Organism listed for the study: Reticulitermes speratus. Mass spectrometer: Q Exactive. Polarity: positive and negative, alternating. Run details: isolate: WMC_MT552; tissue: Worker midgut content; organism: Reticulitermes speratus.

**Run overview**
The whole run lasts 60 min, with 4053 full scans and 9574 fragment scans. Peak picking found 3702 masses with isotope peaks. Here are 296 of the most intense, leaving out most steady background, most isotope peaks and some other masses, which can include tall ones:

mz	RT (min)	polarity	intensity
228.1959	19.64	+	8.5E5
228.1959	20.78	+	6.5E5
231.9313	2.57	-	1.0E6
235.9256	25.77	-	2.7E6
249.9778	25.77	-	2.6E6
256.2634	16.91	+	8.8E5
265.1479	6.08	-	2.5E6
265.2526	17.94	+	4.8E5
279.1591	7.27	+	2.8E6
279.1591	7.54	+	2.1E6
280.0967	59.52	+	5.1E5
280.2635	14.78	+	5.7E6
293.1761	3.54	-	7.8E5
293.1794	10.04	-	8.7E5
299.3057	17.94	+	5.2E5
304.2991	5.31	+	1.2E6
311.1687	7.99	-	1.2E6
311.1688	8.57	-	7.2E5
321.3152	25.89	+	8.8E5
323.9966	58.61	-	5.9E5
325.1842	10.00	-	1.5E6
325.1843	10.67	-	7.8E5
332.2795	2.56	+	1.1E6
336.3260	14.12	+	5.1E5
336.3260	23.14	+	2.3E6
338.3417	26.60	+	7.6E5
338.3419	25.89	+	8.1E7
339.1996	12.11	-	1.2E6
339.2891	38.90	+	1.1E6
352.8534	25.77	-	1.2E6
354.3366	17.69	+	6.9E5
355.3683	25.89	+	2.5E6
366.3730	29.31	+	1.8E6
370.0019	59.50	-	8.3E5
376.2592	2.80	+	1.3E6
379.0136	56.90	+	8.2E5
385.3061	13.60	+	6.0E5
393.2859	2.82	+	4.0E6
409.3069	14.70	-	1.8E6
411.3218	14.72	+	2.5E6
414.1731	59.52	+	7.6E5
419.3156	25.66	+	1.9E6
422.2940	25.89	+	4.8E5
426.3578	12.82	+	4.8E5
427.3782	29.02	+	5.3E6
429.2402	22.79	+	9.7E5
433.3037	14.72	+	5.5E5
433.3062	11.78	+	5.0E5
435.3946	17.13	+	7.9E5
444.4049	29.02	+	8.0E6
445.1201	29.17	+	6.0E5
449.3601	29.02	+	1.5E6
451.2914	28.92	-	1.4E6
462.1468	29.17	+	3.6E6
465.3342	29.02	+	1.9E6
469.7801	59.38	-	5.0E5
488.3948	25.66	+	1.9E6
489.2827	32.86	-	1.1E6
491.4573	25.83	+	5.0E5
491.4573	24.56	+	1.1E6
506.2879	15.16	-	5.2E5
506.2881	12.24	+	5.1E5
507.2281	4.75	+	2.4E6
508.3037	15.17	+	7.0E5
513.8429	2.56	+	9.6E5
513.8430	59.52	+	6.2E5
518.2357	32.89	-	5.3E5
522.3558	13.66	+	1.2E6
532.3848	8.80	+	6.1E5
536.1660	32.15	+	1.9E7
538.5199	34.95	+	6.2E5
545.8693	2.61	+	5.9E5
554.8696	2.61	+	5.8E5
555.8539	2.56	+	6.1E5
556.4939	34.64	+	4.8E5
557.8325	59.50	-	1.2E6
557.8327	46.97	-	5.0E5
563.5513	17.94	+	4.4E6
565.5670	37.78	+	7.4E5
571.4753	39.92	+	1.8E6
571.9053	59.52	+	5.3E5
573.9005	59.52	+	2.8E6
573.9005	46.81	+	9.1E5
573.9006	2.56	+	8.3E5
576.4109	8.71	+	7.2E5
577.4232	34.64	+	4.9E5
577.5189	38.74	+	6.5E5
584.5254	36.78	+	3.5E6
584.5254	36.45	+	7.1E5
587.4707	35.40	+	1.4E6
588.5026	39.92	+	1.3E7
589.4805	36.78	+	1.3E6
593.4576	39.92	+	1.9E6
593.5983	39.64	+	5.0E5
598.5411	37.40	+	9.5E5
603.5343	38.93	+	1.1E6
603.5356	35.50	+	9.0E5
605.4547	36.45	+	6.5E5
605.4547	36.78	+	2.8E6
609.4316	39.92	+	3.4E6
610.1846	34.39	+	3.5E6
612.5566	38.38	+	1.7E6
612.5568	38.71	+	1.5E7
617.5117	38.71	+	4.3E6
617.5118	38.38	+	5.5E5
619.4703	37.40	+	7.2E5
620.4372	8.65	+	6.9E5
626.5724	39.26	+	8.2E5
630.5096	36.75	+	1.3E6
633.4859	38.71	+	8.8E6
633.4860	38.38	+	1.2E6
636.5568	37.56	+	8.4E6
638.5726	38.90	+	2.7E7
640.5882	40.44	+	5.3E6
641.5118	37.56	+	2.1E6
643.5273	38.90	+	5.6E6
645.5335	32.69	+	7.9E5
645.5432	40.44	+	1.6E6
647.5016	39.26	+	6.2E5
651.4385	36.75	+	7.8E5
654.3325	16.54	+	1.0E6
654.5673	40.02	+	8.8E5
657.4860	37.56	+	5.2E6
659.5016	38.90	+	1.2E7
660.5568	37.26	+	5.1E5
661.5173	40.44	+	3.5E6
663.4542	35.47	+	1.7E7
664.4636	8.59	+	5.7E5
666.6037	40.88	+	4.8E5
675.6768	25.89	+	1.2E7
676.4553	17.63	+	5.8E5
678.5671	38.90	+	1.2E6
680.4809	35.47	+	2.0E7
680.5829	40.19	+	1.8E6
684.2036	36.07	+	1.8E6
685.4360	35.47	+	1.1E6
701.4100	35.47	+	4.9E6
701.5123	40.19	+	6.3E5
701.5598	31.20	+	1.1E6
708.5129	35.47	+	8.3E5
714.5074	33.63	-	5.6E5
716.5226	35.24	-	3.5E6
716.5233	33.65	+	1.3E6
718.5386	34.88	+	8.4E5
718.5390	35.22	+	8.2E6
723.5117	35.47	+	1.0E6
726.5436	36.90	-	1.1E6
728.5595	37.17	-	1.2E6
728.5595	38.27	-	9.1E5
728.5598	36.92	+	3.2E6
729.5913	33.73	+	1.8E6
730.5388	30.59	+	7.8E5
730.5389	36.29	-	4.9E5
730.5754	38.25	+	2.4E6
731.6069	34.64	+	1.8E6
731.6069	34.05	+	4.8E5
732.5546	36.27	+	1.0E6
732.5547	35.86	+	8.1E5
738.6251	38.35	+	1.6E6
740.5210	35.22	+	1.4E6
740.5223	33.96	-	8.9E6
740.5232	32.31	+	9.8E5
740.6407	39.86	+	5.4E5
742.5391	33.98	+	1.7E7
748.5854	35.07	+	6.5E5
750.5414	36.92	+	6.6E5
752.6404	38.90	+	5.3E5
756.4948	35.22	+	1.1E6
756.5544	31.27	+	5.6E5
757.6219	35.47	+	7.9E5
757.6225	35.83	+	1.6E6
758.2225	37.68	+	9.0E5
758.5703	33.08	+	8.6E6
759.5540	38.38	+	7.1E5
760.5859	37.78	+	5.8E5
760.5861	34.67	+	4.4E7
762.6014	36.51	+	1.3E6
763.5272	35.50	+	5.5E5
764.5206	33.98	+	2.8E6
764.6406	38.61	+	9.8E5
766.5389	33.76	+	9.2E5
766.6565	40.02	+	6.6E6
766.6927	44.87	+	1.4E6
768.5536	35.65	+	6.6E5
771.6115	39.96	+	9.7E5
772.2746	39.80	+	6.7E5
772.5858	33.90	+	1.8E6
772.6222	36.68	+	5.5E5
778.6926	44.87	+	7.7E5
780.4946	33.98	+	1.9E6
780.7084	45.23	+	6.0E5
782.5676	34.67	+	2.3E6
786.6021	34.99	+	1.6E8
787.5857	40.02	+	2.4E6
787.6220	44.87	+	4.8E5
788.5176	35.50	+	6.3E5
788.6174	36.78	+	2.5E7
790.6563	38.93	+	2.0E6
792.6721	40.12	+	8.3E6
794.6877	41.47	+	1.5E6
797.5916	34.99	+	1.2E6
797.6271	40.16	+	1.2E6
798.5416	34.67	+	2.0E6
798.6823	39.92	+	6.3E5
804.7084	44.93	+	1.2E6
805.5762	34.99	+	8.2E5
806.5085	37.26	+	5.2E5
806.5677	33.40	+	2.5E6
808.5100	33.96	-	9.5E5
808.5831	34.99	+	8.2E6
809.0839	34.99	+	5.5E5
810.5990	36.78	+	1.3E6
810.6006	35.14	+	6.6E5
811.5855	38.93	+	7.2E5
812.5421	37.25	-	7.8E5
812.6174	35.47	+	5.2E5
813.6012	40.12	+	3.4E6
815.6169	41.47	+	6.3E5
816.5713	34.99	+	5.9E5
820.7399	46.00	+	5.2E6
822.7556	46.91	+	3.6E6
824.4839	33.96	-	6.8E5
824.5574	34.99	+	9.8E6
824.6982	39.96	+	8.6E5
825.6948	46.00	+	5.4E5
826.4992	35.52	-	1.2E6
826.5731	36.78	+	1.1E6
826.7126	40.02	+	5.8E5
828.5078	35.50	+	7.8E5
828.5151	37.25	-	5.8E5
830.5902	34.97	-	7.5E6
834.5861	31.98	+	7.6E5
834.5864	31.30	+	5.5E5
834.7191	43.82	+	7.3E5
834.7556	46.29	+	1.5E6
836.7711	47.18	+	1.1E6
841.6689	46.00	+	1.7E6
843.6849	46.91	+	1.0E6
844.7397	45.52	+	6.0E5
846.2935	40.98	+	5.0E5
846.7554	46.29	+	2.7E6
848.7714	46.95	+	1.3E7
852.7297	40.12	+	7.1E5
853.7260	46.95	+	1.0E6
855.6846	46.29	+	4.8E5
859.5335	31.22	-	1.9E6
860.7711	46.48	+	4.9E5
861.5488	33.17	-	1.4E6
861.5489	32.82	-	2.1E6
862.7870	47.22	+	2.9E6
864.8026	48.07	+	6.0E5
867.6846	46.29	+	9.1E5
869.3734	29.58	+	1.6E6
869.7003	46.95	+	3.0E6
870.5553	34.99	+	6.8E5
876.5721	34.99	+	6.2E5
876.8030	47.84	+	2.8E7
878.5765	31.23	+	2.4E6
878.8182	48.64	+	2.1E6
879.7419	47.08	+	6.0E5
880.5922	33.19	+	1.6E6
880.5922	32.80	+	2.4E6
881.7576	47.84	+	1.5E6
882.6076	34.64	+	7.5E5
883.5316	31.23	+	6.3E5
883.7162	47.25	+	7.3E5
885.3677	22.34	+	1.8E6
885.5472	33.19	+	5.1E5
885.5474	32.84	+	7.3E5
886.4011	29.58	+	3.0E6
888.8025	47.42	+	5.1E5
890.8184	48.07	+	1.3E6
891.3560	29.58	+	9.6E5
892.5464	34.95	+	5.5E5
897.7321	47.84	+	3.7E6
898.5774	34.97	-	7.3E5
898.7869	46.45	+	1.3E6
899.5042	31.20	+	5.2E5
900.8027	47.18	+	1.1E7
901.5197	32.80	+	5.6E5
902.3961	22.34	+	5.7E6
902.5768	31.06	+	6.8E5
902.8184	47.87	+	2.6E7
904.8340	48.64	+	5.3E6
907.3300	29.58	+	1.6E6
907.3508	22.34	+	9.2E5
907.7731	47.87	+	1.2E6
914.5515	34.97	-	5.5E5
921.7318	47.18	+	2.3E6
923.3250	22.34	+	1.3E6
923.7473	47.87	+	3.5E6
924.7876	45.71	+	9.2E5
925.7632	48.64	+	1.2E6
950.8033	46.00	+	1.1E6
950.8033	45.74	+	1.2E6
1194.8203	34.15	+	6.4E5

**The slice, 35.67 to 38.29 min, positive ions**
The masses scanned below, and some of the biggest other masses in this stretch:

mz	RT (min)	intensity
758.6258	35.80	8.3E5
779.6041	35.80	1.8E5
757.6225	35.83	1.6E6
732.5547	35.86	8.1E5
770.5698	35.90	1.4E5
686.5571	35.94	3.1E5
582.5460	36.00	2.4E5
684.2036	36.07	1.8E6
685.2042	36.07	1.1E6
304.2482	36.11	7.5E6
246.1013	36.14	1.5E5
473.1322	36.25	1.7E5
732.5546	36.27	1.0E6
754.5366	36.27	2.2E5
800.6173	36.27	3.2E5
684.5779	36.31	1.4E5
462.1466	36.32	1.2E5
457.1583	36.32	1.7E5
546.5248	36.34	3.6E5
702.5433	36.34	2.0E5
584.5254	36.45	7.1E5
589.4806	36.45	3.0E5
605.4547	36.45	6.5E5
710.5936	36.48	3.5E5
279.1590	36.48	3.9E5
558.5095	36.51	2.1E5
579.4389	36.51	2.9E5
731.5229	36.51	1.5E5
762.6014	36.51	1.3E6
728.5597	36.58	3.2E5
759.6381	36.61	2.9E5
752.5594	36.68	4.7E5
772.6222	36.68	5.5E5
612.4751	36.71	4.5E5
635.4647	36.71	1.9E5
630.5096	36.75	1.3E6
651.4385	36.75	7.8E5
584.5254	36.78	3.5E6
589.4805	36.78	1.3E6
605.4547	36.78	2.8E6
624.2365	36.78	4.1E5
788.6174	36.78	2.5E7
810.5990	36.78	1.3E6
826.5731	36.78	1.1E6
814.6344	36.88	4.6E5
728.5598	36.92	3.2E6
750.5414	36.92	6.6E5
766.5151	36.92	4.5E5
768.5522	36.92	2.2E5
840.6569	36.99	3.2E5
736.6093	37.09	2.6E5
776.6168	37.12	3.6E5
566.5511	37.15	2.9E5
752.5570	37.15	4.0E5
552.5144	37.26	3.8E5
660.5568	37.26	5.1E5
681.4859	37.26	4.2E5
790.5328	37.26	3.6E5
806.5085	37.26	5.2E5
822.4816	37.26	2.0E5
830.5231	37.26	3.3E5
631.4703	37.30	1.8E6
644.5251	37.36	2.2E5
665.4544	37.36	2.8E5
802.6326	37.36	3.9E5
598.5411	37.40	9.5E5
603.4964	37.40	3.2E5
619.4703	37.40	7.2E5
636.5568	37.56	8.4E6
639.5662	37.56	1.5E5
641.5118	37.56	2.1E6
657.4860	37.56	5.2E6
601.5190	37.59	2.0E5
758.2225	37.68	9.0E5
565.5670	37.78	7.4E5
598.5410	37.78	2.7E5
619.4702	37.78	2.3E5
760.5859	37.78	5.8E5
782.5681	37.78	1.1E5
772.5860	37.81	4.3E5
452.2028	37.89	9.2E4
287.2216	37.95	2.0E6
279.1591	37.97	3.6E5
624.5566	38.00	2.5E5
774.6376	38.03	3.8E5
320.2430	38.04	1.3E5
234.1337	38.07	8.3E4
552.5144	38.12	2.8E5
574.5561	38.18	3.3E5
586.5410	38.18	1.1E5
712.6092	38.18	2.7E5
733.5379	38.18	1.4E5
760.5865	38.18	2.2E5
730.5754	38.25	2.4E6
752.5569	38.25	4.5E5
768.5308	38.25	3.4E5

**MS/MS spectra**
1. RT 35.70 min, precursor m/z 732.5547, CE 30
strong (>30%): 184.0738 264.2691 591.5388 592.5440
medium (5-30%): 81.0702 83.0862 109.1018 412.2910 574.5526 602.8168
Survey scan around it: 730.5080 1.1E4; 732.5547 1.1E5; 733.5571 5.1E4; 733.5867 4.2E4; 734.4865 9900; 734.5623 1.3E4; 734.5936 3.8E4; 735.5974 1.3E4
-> Losses from the precursor: C2H8NO4P to 591.5388. Composition C40H79NO8P+; not identified further. (p = 0.97) Likely class: Glycerophospholipids.

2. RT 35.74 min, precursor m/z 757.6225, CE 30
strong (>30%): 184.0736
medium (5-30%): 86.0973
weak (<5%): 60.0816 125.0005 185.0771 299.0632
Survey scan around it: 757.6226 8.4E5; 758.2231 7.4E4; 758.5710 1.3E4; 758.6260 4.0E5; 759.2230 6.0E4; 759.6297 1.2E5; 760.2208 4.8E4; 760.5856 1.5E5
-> sphingomyelin; SM 38:2;O2; C43H85N2O6P; [M+H]+.

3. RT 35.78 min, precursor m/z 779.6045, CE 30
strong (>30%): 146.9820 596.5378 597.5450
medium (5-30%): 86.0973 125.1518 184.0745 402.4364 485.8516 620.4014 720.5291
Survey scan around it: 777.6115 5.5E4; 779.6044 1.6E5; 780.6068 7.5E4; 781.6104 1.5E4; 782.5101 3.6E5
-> Elutes with scan 2, and the two masses fit one molecule, C43H85N2O6P, as [M+H]+ there and [M+Na]+ here. That would make the ion C43H85N2NaO6P+.

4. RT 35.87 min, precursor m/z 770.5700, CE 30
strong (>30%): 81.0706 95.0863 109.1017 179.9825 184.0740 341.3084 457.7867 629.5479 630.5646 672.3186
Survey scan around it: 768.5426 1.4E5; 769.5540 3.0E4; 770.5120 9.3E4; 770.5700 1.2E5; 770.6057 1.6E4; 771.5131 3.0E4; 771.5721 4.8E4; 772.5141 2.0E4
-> Composition C43H81NO8P+; not identified further. (p = 0.98) Likely class: Glycerophospholipids.

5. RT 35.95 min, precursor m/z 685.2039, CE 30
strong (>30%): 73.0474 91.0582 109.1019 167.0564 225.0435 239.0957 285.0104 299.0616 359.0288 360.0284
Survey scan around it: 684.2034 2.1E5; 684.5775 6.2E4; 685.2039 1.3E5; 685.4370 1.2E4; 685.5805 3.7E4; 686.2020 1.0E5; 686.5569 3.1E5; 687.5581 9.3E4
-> Likely siloxane background ion. (p = 0.95)

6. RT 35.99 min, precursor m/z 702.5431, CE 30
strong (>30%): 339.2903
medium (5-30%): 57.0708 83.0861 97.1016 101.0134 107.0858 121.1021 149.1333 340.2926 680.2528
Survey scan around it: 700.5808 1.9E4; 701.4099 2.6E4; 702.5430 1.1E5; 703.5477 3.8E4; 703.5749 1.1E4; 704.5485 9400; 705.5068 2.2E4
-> Ion C39H77NO7P+, likely [M+NH4]+ of C39H73O7P; structure open. (p = 0.82) Likely class: Glycerophospholipids.

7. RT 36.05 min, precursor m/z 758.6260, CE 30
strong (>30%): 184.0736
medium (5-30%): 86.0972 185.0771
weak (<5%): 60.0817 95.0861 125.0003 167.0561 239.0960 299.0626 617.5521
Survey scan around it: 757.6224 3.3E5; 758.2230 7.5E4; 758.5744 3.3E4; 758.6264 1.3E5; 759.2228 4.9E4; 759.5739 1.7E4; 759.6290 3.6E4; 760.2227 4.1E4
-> Probably SM 38:2;O2, C43H85N2O6P, as [M+H]+. The selected precursor is its M+1 isotope peak. (p = 0.83) The spectrum may be mixed.

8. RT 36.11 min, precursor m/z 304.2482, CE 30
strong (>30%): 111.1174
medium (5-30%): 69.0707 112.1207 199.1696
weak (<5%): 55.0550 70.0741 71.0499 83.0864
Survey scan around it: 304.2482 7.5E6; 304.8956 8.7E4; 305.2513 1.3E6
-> Likely 2,2,4-Trimethyl-1,3-pentadienol diisobutyrate, CC(C)C(=O)OCC(C)(C)C(OC(=O)C(C)C)C(C)C (C16H30O4, [M+NH4]+). (p = 0.87). Likely class: Carboxylic acids and derivatives.
Ranked candidates for C16H30O4 [M+NH4]+:
- 2,2,4-Trimethyl-1,3-pentadienol diisobutyrate, CC(C)C(=O)OCC(C)(C)C(OC(=O)C(C)C)C(C)C: 87%
- (3-butanoyloxy-2,2,4-trimethylpentyl) butanoate, CCCC(=O)OCC(C)(C)C(OC(=O)CCC)C(C)C: 4%
- other: 9%

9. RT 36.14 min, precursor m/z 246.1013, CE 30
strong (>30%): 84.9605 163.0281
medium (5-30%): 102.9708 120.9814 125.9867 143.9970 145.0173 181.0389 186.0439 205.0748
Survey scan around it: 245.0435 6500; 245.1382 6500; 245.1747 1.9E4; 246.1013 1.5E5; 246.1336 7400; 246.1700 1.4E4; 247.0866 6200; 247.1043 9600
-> Likely calcium adduct ion: CaC9H20NO4+. (p = 0.85)

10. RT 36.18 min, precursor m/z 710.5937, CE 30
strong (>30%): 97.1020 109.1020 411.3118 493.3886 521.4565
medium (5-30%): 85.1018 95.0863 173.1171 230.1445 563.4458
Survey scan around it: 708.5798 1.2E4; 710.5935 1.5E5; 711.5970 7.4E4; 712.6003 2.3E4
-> Unknown.

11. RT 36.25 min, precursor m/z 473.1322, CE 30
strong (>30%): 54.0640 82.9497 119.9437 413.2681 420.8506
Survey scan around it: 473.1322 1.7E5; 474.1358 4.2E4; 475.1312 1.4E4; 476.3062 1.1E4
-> Composition C21H26KN2O8+; not identified further. This ion alone may not settle the call. Much of the strong signal is not assigned to this ion.

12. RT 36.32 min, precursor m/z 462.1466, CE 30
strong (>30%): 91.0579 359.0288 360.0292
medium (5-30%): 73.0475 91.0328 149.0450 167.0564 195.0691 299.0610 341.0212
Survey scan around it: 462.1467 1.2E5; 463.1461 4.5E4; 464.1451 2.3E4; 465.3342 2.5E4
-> Likely siloxane background ion. (p = 0.95)

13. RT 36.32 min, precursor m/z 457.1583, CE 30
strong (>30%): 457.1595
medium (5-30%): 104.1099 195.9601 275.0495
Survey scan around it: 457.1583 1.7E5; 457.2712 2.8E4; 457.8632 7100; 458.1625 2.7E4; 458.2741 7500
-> Composition C21H26N2NaO8+; not identified further. This ion alone may not settle the call.

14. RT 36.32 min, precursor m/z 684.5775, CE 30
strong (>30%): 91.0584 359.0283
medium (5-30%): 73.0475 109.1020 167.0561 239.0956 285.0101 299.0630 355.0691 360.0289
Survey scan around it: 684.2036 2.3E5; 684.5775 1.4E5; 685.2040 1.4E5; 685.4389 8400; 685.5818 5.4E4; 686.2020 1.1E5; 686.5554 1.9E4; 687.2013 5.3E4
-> Unknown. The spectrum may be mixed.

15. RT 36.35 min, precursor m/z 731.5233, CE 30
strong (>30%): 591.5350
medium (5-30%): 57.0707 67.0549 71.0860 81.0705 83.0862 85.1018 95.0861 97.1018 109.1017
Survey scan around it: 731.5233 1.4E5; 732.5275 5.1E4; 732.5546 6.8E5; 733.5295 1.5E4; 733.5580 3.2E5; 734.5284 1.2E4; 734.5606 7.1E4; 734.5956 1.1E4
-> Best ion formula, uncertain: C42H76KO7+.

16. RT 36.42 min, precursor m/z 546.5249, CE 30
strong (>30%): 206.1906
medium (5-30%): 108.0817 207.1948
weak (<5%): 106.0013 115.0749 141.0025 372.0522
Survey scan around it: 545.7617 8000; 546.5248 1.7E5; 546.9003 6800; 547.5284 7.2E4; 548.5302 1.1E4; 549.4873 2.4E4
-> Tentatively the lipid Cer 36:2;O2 (C36H69NO3, [M+H-H2O]+). (p = 0.66)

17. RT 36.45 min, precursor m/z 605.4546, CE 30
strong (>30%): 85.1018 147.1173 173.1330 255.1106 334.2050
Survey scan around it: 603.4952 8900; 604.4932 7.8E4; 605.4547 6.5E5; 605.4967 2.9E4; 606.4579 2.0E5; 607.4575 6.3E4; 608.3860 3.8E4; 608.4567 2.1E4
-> Best ion formula, uncertain: C35H66KO5+.

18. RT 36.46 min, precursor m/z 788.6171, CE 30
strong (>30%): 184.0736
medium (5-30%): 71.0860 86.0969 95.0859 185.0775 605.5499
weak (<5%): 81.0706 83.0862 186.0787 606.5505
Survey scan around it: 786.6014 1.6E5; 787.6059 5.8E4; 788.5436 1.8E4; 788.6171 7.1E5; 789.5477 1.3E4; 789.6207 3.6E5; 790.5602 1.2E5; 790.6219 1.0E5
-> PC 36:1, C44H86NO8P, [M+H]+; phosphatidylcholine by its class-specific fragments.

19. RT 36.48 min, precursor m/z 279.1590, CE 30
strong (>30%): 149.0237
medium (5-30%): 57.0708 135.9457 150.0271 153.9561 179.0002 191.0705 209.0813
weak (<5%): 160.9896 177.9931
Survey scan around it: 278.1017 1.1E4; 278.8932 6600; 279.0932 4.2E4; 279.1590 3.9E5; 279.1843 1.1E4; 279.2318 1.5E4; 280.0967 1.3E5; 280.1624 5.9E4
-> Ion C16H23O4+, likely [M+H]+ of C16H22O4; structure open. (p = 1.00)

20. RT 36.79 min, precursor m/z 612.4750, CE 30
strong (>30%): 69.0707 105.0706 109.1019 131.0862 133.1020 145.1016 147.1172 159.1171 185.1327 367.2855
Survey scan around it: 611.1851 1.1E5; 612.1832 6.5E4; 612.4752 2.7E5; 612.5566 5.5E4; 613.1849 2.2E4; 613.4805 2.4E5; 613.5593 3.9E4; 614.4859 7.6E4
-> Not annotated.

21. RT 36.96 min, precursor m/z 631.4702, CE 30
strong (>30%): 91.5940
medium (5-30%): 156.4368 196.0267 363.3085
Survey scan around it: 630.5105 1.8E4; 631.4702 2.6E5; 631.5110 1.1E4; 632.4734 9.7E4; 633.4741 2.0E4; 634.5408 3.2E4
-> Composition C37H68KO5+; not identified further. This ion alone may not settle the call. Much of the strong signal is not assigned to this ion.

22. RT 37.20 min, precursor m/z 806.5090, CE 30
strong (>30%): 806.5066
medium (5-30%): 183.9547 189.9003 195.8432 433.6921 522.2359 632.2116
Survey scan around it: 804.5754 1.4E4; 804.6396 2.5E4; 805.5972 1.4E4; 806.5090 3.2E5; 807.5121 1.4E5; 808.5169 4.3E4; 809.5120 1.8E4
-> Best ion formula, uncertain: C41H79KNNaO8P+. This ion alone may not settle the call. (p = 0.78)

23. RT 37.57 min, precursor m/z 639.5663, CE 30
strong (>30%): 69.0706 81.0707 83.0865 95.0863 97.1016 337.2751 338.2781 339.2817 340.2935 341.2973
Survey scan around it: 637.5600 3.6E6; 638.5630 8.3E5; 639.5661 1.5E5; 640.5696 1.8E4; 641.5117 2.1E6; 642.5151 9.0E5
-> Best ion formula, uncertain: C38H75N2O5+. This ion alone may not settle the call. (p = 0.52)

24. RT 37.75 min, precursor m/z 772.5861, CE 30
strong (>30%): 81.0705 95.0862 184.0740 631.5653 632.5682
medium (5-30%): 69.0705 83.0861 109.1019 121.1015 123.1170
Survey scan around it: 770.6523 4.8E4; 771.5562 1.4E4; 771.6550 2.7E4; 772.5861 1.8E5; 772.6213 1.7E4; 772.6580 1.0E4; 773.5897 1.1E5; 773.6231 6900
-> Composition C43H83NO8P+; not identified further. (p = 0.91) Likely class: Glycerophospholipids.

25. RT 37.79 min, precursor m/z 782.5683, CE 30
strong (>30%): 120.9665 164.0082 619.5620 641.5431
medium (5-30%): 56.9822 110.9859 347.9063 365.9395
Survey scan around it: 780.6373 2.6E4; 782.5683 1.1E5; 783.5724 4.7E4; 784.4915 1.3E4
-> Best ion formula, uncertain: C42H82NNaO8P+. This ion alone may not settle the call.

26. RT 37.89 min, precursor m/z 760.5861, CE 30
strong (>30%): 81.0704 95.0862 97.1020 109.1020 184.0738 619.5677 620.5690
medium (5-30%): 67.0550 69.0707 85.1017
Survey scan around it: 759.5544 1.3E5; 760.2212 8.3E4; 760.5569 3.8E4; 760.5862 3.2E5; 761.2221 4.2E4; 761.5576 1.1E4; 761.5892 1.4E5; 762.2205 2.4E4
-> Composition C42H83NO8P+; not identified further. (p = 0.92) Likely class: Glycerophospholipids.

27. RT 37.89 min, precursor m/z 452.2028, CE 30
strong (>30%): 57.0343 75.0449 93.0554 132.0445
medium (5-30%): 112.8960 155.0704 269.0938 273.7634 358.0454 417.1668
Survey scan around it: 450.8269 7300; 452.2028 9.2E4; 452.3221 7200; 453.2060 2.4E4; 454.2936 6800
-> Ion C21H30N3O8+, likely [M+NH4]+ of C21H26N2O8; structure open. (p = 0.90). Likely class: Benzene and substituted derivatives.
Ranked candidates for C21H26N2O8 [M+NH4]+:
- O=C(Nc1ccc(Cc2ccc(NC(=O)OCC(O)CO)cc2)cc1)OCC(O)CO (in silico): 21%
- O=C(Nc1ccc(Cc2ccc(NC(=O)OC(CO)CO)cc2)cc1)OC(CO)CO: 6%
- other: 73%

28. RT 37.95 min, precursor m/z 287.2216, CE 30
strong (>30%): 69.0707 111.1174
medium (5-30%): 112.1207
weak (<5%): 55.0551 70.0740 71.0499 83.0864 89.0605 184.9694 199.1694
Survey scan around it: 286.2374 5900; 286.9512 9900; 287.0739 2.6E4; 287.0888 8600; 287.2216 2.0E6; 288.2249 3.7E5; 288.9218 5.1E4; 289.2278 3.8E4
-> [M+H]+ of 2,2,4-Trimethyl-1,3-pentadienol diisobutyrate (C16H30O4); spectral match. CC(C)C(=O)OCC(C)(C)C(OC(=O)C(C)C)C(C)C. Class: Organic acids and derivatives / Carboxylic acids and derivatives.

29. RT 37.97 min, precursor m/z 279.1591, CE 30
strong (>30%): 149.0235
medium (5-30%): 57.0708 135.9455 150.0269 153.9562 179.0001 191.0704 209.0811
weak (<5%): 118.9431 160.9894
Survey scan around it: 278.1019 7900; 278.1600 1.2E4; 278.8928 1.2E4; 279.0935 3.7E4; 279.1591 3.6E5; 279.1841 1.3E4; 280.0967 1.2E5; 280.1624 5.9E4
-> Ion C16H23O4+, likely [M+H]+ of C16H22O4; structure open. (p = 1.00) Likely class: Benzene and substituted derivatives.

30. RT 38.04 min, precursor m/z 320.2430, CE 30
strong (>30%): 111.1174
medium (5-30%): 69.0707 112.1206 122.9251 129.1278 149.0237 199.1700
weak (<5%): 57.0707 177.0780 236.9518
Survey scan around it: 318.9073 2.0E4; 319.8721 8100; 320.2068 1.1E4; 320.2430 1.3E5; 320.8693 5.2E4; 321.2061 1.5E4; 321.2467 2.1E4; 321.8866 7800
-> Ion C16H34NO5+, likely [M+NH4]+ of C16H30O5; structure open. (p = 0.94)

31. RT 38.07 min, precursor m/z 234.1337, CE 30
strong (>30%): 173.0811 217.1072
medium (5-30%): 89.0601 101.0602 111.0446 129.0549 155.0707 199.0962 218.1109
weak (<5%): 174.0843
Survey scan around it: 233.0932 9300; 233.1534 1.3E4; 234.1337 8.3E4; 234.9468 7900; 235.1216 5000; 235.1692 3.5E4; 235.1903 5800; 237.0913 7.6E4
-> Composition C10H20NO5+; not identified further. (p = 1.00)

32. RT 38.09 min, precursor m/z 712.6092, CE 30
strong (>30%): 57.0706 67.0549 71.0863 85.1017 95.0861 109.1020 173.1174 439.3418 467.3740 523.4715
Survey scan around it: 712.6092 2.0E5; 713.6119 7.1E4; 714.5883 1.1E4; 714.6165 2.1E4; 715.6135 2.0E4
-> Best ion formula, uncertain: C42H82NO7+.

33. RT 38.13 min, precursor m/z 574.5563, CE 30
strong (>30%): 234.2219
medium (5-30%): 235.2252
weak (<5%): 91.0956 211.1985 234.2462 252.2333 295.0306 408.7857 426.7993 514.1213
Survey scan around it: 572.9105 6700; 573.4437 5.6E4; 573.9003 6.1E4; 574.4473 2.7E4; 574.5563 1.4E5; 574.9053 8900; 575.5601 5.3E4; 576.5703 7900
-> Formula candidates: C38H72NO2+ 0.83.

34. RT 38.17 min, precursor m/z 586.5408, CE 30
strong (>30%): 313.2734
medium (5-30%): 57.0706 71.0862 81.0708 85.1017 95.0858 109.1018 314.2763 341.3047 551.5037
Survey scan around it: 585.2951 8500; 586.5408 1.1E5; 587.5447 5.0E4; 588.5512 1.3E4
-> DG 16:0_16:0, C35H68O5, [M+NH4]+; diacylglycerol by its class-specific fragments.

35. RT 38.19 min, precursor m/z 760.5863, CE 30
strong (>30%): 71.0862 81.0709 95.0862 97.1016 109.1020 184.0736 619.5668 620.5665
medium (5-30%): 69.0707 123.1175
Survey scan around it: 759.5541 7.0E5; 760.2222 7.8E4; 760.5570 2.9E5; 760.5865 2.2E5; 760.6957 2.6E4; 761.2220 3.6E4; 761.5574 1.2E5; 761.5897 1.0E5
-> Composition C42H83NO8P+; not identified further. (p = 0.92)

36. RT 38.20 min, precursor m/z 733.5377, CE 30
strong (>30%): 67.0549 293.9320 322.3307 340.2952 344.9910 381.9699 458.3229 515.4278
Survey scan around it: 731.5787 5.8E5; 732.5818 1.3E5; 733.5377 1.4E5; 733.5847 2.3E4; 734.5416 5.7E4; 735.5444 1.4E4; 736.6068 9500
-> Composition C42H78KO7+; not identified further. This ion alone may not settle the call.

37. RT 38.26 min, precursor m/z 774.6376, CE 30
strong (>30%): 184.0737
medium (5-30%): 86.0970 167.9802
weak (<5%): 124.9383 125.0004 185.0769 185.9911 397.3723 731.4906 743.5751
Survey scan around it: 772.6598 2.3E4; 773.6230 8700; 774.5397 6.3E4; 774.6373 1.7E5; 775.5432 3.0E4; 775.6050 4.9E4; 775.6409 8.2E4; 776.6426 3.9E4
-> Lipid: PC O-36:1 (C44H88NO7P, [M+H]+).

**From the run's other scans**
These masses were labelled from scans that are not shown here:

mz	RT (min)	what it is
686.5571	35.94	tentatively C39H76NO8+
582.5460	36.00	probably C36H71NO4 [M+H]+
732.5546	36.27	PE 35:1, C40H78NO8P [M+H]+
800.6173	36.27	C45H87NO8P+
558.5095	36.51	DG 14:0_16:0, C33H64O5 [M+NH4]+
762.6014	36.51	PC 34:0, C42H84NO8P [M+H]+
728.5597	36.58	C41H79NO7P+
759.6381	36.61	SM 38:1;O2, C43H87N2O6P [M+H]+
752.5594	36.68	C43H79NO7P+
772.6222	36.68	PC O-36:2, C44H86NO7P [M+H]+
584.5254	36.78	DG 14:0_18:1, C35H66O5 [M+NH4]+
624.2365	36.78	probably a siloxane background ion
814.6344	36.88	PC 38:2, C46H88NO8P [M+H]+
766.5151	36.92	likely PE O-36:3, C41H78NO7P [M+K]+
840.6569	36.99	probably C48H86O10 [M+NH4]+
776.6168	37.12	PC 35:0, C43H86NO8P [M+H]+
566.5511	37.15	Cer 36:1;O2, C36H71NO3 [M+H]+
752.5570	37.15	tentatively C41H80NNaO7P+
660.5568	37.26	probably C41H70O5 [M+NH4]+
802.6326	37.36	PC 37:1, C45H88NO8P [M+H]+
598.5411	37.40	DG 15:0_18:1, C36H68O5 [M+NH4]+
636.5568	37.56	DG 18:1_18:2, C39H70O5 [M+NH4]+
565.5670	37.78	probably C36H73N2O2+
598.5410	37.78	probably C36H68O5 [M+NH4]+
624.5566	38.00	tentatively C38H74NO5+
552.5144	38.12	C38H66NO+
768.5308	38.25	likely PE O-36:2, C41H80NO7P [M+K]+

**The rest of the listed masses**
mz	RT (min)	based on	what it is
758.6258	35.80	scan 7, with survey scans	probably an isotope peak of 757.6225
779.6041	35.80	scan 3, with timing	probably [M+Na]+ of the molecule that gives 757.6225 (SM 38:2;O2)
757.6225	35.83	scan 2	SM 38:2;O2, C43H85N2O6P [M+H]+
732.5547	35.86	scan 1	C40H79NO8P+
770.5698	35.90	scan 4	C43H81NO8P+
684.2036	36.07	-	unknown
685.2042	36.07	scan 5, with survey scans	probably an isotope peak of 684.2036
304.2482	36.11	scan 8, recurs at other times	likely 2,2,4-Trimethyl-1,3-pentadienol diisobutyrate, C16H30O4 [M+NH4]+, usually a lab contaminant (perhaps background, or a peak's tail)
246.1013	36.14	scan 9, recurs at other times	probably a calcium adduct ion (perhaps background, or a peak's tail)
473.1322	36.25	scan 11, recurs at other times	probably C21H26KN2O8+ (the spectrum may be mixed) (perhaps background, or a peak's tail)
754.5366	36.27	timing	probably [M+Na]+ of the molecule that gives 732.5546 (PE 35:1)
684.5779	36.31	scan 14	unknown
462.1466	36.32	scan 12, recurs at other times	probably a siloxane background ion (perhaps background, or a peak's tail)
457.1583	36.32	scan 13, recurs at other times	probably C21H26N2NaO8+ (perhaps background, or a peak's tail)
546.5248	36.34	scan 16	tentatively Cer 36:2;O2, C36H69NO3 [M+H-H2O]+
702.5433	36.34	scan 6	probably C39H73O7P [M+NH4]+
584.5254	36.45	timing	probably [M+NH4]+ of the molecule that gives 605.4547 (tentatively C35H66O5)
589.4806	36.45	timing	probably [M+Na]+ of the molecule that gives 605.4547 (tentatively C35H66O5)
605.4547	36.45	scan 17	tentatively C35H66KO5+, which with 589.4806 and 584.5254 fits [M+K]+ of C35H66O5
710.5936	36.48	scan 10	unknown
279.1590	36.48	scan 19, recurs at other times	probably C16H22O4 [M+H]+ (perhaps background, or a peak's tail)
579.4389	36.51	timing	probably [M+K]+ of the molecule that gives 558.5095 (DG 14:0_16:0)
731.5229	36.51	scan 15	tentatively C42H76KO7+
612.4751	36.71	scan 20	unknown
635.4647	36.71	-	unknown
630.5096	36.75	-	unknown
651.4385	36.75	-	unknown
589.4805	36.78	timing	probably [M+Na]+ of the molecule that gives 584.5254 (DG 14:0_18:1)
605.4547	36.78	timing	probably [M+K]+ of the molecule that gives 584.5254 (DG 14:0_18:1)
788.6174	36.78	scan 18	PC 36:1, C44H86NO8P [M+H]+
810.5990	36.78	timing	probably [M+Na]+ of the molecule that gives 788.6174 (PC 36:1)
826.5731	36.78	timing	probably [M+K]+ of the molecule that gives 788.6174 (PC 36:1)
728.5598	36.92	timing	probably [M+H]+ of the molecule that gives 766.5151 (likely PE O-36:3)
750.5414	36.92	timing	probably [M+Na]+ of the molecule that gives 766.5151 (likely PE O-36:3)
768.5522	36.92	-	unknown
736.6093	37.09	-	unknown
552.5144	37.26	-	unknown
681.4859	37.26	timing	probably [M+K]+ of the molecule that gives 660.5568 (C41H70O5)
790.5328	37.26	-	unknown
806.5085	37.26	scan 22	tentatively C41H79KNNaO8P+
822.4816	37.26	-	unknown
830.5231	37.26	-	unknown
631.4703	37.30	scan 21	probably C37H68KO5+ (the spectrum may be mixed)
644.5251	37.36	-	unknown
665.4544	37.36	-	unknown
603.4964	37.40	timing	probably [M+Na]+ of the molecule that gives 598.5411 (DG 15:0_18:1)
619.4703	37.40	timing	probably [M+K]+ of the molecule that gives 598.5411 (DG 15:0_18:1)
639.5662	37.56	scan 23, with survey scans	probably an isotope peak of 636.5568, and not the ion that its scan alone suggests
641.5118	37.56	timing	probably [M+Na]+ of the molecule that gives 636.5568 (DG 18:1_18:2)
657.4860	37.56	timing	probably [M+K]+ of the molecule that gives 636.5568 (DG 18:1_18:2)
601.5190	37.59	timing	probably [M+H-H2O]+ of the molecule that gives 636.5568 (DG 18:1_18:2)
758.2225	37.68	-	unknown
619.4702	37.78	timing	probably [M+K]+ of the molecule that gives 598.5410 (C36H68O5)
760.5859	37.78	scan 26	C42H83NO8P+
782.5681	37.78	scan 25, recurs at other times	tentatively C42H82NNaO8P+ (perhaps background, or a peak's tail)
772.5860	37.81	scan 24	C43H83NO8P+
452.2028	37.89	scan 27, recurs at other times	probably C21H26N2O8 [M+NH4]+ (perhaps background, or a peak's tail)
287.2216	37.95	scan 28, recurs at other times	putatively 2,2,4-Trimethyl-1,3-pentadienol diisobutyrate, C16H30O4 [M+H]+, usually a lab contaminant (perhaps background, or a peak's tail)
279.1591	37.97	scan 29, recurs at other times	probably C16H22O4 [M+H]+ (perhaps background, or a peak's tail)
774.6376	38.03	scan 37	PC O-36:1, C44H88NO7P [M+H]+
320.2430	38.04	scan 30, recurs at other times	probably C16H30O5 [M+NH4]+ (perhaps background, or a peak's tail)
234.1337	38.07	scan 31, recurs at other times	C10H20NO5+ (perhaps background, or a peak's tail)
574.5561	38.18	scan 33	unknown
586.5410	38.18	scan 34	DG 16:0_16:0, C35H68O5 [M+NH4]+
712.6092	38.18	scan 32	tentatively C42H82NO7+
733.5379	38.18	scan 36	probably C42H78KO7+
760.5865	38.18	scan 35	C42H83NO8P+
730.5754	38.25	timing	probably [M+H]+ of the molecule that gives 768.5308 (likely PE O-36:2)
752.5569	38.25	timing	probably [M+Na]+ of the molecule that gives 768.5308 (likely PE O-36:2)

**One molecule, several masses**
- At 35.83 min, 2 masses probably come from one molecule, SM 38:2;O2 (C43H85N2O6P): 757.6225 [M+H]+ and 779.6041 [M+Na]+.
- At 36.27 min, 2 masses probably come from one molecule, PE 35:1 (C40H78NO8P): 732.5546 [M+H]+ and 754.5366 [M+Na]+.
- At 36.45 min, 3 masses probably come from one molecule, C35H66O5: 605.4547 [M+K]+, 589.4806 [M+Na]+ and 584.5254 [M+NH4]+.
- At 36.51 min, 2 masses probably come from one molecule, DG 14:0_16:0 (C33H64O5): 558.5095 [M+NH4]+ and 579.4389 [M+K]+.
- At 36.78 min, 3 masses probably come from one molecule, PC 36:1 (C44H86NO8P): 788.6174 [M+H]+, 810.5990 [M+Na]+ and 826.5731 [M+K]+.
- At 36.78 min, 3 masses probably come from one molecule, DG 14:0_18:1 (C35H66O5): 584.5254 [M+NH4]+, 589.4805 [M+Na]+ and 605.4547 [M+K]+.
- At 36.92 min, 3 masses probably come from one molecule, likely PE O-36:3 (C41H78NO7P): 766.5151 [M+K]+, 728.5598 [M+H]+ and 750.5414 [M+Na]+.
- At 37.26 min, 2 masses probably come from one molecule, C41H70O5: 660.5568 [M+NH4]+ and 681.4859 [M+K]+.
- At 37.40 min, 3 masses probably come from one molecule, DG 15:0_18:1 (C36H68O5): 598.5411 [M+NH4]+, 603.4964 [M+Na]+ and 619.4703 [M+K]+.
- At 37.56 min, 4 masses probably come from one molecule, DG 18:1_18:2 (C39H70O5): 636.5568 [M+NH4]+, 641.5118 [M+Na]+, 657.4860 [M+K]+ and 601.5190 [M+H-H2O]+.
- At 37.78 min, 2 masses probably come from one molecule, C36H68O5: 598.5410 [M+NH4]+ and 619.4702 [M+K]+.
- At 38.25 min, 3 masses probably come from one molecule, likely PE O-36:2 (C41H80NO7P): 768.5308 [M+K]+, 730.5754 [M+H]+ and 752.5569 [M+Na]+.